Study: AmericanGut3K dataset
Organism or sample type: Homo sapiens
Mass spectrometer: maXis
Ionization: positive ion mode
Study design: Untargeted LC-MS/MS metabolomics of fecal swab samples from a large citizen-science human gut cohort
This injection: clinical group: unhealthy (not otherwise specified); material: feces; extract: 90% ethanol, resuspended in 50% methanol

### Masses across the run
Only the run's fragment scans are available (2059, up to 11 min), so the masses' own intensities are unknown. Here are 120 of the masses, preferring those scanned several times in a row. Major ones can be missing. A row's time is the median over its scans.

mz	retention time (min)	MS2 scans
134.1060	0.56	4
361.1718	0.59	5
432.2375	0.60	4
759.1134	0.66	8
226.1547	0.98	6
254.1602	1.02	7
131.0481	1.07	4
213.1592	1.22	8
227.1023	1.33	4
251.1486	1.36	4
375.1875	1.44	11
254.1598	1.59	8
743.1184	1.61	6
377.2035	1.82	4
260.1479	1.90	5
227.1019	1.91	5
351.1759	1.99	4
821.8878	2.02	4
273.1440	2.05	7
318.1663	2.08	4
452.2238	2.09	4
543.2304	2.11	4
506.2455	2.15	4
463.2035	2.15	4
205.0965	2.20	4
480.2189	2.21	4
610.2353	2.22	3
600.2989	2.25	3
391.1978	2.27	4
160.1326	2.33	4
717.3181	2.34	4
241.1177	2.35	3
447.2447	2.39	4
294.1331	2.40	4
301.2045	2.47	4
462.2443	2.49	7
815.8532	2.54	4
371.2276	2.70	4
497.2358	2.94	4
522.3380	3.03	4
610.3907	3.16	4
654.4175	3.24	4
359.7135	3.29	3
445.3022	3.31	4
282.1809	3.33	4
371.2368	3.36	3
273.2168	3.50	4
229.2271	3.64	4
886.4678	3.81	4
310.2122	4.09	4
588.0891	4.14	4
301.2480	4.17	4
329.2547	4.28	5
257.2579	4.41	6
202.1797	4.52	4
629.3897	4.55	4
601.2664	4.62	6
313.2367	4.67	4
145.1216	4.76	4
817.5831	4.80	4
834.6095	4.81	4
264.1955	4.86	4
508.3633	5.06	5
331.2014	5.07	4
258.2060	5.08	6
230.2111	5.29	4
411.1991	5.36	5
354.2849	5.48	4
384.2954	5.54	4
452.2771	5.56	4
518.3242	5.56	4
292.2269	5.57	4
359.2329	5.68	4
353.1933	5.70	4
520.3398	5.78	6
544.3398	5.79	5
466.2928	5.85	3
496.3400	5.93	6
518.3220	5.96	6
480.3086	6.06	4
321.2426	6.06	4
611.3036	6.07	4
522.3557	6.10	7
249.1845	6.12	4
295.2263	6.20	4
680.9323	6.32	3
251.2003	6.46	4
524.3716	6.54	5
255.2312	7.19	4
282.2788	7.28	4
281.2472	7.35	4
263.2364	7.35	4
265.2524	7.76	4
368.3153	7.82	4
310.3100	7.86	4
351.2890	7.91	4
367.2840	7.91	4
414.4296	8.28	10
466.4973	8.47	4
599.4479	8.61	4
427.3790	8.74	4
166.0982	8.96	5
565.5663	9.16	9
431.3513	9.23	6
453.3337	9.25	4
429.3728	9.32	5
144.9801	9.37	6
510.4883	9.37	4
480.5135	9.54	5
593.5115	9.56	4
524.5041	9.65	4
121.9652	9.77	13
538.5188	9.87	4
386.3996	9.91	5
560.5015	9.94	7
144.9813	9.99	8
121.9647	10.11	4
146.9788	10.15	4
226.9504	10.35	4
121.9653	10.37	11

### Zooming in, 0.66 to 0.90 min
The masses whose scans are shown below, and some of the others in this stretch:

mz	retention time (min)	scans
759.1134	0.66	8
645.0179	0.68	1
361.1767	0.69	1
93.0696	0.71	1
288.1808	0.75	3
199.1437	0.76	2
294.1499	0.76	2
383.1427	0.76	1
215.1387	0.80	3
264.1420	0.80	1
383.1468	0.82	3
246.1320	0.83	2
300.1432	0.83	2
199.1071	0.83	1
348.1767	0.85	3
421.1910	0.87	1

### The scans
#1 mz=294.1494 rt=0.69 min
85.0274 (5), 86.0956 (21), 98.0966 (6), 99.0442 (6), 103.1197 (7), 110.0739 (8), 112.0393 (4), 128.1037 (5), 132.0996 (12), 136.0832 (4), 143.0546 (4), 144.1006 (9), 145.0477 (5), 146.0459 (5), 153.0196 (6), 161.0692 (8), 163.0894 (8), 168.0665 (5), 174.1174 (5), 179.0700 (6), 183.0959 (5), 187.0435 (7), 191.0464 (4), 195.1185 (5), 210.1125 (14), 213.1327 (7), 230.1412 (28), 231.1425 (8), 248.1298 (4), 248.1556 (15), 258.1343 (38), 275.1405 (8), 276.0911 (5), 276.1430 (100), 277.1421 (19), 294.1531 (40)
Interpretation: By mass alone: 99.0442 C5H7O2+, 86.0956 C5H12N+, 85.0274 C4H5O2+. Possible markers: 86.0956 (leucine or isoleucine immonium).

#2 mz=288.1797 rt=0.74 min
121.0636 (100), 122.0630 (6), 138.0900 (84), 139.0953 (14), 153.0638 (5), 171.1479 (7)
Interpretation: Tentative composition C14H26NO5+. A better scan would help confirm this.
Annotated peaks: 138.0900 C8H12NO+ loss of C6H14O4 | 121.0636 C8H9O+

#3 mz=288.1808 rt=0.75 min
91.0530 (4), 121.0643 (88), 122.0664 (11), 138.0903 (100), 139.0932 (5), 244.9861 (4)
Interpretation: Tentative composition C14H26NO5+. A better scan would help confirm this.
Annotated peaks: 138.0903 C8H12NO+ loss of C6H14O4 | 121.0643 C8H9O+ | 91.0530 C7H7+

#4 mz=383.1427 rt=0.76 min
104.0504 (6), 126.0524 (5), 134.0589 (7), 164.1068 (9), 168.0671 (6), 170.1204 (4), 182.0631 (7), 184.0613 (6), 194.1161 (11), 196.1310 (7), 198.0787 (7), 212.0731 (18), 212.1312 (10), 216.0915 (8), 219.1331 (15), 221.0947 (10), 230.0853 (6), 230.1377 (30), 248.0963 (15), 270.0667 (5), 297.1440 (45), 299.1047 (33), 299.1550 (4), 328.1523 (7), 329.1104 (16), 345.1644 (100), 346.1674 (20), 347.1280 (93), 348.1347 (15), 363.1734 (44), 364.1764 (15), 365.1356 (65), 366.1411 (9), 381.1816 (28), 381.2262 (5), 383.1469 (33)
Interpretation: Precursor loses 3 H2O to 329.1104. By mass alone: 164.1068 C10H14NO+.

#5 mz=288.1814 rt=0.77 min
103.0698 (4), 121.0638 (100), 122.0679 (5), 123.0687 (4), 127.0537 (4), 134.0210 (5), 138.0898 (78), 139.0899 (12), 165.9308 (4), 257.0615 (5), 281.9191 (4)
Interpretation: Tentative composition C14H26NO5+. A better scan would help confirm this.
Annotated peaks: 138.0898 C8H12NO+ loss of C6H14O4 | 127.0537 C10H7+ | 121.0638 C8H9O+

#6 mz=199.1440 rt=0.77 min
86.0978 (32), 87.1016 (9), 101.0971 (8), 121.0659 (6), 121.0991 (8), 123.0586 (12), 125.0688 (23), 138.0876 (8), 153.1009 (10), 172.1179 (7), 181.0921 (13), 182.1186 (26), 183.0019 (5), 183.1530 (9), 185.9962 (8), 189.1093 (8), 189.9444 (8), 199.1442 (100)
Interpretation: Tentative composition C10H19N2O2+. A better scan would help confirm this.

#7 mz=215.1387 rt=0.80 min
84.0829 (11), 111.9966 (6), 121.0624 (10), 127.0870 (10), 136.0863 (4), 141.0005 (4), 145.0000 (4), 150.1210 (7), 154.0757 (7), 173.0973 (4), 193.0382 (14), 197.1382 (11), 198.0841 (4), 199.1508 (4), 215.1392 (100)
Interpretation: The ion is C10H19N2O3+. A better scan would help confirm this.

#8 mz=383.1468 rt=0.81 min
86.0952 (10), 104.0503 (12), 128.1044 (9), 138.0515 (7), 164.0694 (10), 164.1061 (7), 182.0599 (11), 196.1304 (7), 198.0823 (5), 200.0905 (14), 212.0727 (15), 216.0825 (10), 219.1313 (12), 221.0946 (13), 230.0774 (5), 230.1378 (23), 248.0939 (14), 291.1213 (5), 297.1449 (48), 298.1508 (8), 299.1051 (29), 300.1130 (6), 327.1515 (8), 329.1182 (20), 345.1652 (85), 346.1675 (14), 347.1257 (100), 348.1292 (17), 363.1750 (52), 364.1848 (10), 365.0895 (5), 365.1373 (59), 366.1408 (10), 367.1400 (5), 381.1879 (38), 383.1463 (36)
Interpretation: Precursor loses C3H2O3 to 297.1449. By mass alone: 164.1061 C10H14NO+, 86.0952 C5H12N+.

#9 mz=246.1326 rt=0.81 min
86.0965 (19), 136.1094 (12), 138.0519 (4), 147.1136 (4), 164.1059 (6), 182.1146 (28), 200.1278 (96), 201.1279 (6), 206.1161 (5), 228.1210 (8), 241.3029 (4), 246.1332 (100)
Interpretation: Likely formula C11H19NO5 ([M+H]+, ion C11H20NO5+). Likely class: Carboxylic acids and derivatives.
Annotated peaks: 246.1332 precursor | 228.1210 C11H18NO4+ loss of H2O | 200.1278 C10H18NO3+ loss of CH2O2 | 164.1059 C10H14NO+ | 86.0965 C5H12N+ loss of C6H8O5

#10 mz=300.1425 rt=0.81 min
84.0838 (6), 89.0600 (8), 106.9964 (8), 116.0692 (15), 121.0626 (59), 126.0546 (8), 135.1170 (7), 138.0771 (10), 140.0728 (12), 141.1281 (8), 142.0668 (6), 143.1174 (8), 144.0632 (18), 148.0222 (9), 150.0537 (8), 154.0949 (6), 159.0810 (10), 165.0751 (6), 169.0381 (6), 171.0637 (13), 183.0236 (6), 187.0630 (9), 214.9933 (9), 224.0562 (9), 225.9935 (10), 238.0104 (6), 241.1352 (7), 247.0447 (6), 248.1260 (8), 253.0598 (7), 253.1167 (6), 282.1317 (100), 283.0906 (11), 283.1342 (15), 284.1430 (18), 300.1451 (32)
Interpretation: Tentative composition C14H22NO6+. A better scan would help confirm this.

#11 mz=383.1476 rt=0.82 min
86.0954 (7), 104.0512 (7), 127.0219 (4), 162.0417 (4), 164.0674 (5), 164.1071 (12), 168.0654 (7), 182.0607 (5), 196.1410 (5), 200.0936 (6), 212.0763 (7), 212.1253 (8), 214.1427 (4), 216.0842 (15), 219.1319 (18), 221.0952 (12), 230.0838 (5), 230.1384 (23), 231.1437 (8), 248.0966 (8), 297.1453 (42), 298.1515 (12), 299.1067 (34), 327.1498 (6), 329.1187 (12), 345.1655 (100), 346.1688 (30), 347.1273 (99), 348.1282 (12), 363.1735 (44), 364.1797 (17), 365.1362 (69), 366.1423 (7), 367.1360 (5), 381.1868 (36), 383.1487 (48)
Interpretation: Precursor loses H2O to 365.1362, C3H2O3 to 297.1453. By mass alone: 86.0954 C5H12N+.

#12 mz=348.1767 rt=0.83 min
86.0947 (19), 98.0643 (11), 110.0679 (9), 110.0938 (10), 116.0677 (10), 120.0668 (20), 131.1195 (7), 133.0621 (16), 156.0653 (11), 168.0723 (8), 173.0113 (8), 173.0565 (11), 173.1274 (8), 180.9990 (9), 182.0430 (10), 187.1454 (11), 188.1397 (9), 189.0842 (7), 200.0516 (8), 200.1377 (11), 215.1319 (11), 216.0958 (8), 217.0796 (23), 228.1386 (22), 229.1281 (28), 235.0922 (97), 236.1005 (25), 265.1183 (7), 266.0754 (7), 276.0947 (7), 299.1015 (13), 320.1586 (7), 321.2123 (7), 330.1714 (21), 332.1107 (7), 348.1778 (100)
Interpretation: By mass alone: 173.1274 C8H17N2O2+, 156.0653 C7H10NO3+.

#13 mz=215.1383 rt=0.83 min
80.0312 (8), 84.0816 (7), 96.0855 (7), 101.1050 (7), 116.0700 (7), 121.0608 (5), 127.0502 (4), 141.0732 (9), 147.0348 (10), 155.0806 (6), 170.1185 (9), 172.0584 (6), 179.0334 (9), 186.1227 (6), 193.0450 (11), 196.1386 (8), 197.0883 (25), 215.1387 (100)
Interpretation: The ion is C10H19N2O3+. A better scan would help confirm this.

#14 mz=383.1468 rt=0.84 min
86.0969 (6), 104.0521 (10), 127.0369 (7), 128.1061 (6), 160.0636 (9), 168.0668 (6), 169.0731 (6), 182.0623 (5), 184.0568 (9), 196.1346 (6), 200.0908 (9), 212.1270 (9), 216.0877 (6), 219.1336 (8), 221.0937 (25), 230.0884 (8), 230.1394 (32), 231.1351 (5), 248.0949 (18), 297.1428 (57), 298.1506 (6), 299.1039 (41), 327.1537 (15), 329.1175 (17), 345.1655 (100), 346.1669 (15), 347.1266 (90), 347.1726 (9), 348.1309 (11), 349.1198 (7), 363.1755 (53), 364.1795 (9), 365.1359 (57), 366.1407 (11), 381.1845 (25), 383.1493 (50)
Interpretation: Precursor loses C6H10O5 to 221.0937. By mass alone: 128.1061 C7H14NO+.

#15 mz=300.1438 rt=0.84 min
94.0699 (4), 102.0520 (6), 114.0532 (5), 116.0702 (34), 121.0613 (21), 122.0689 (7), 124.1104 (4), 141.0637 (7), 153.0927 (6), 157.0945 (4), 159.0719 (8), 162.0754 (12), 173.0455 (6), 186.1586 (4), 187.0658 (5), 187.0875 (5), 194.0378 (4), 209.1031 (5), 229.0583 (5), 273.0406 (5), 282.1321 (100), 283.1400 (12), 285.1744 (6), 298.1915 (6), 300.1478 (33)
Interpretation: Likely formula C14H21NO6 ([M+H]+, ion C14H22NO6+). A better scan would help confirm this.
Annotated peaks: 283.1400 C14H21NO5+• | 282.1321 C14H20NO5+ loss of H2O | 162.0754 C6H12NO4+ loss of C8H10O2 | 124.1104 C8H14N+ loss of C6H8O6 | 116.0702 C5H10NO2+ loss of C9H12O4

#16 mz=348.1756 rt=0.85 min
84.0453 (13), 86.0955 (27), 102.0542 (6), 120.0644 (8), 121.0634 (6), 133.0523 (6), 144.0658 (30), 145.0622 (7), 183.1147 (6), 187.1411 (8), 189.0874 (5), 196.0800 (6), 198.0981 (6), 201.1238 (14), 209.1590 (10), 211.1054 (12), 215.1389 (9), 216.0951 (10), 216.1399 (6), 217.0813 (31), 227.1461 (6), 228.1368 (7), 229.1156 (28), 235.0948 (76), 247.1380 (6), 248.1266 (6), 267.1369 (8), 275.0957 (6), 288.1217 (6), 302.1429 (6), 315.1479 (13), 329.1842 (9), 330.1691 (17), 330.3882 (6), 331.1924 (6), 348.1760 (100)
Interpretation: Tentative composition C14H26N3O7+.

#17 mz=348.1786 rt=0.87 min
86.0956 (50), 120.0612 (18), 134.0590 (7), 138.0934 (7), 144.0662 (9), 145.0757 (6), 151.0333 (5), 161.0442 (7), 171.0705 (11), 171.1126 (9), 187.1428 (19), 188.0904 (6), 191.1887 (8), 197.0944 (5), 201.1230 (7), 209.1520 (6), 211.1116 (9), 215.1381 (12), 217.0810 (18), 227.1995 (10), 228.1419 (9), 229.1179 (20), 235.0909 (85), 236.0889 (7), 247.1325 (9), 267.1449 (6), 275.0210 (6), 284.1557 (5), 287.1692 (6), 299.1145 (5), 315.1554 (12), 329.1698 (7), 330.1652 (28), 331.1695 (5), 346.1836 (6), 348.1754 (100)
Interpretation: By mass alone: 145.0757 C9H9N2+, 86.0956 C5H12N+. Possible markers: 86.0956 (leucine or isoleucine immonium).

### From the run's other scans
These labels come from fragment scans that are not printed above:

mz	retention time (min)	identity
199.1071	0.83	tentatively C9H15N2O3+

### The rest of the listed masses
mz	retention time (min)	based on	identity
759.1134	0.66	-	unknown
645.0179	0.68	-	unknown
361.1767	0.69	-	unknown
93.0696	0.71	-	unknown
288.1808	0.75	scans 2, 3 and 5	tentatively C14H26NO5+
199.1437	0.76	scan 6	tentatively C10H19N2O2+
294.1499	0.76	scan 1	unknown
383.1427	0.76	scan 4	unknown
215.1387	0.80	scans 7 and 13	probably C10H19N2O3+
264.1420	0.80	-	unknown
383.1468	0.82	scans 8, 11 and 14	unknown
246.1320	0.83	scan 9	probably C11H19NO5 [M+H]+
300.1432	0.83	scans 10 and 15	probably C14H21NO6 [M+H]+
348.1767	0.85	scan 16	tentatively C14H26N3O7+
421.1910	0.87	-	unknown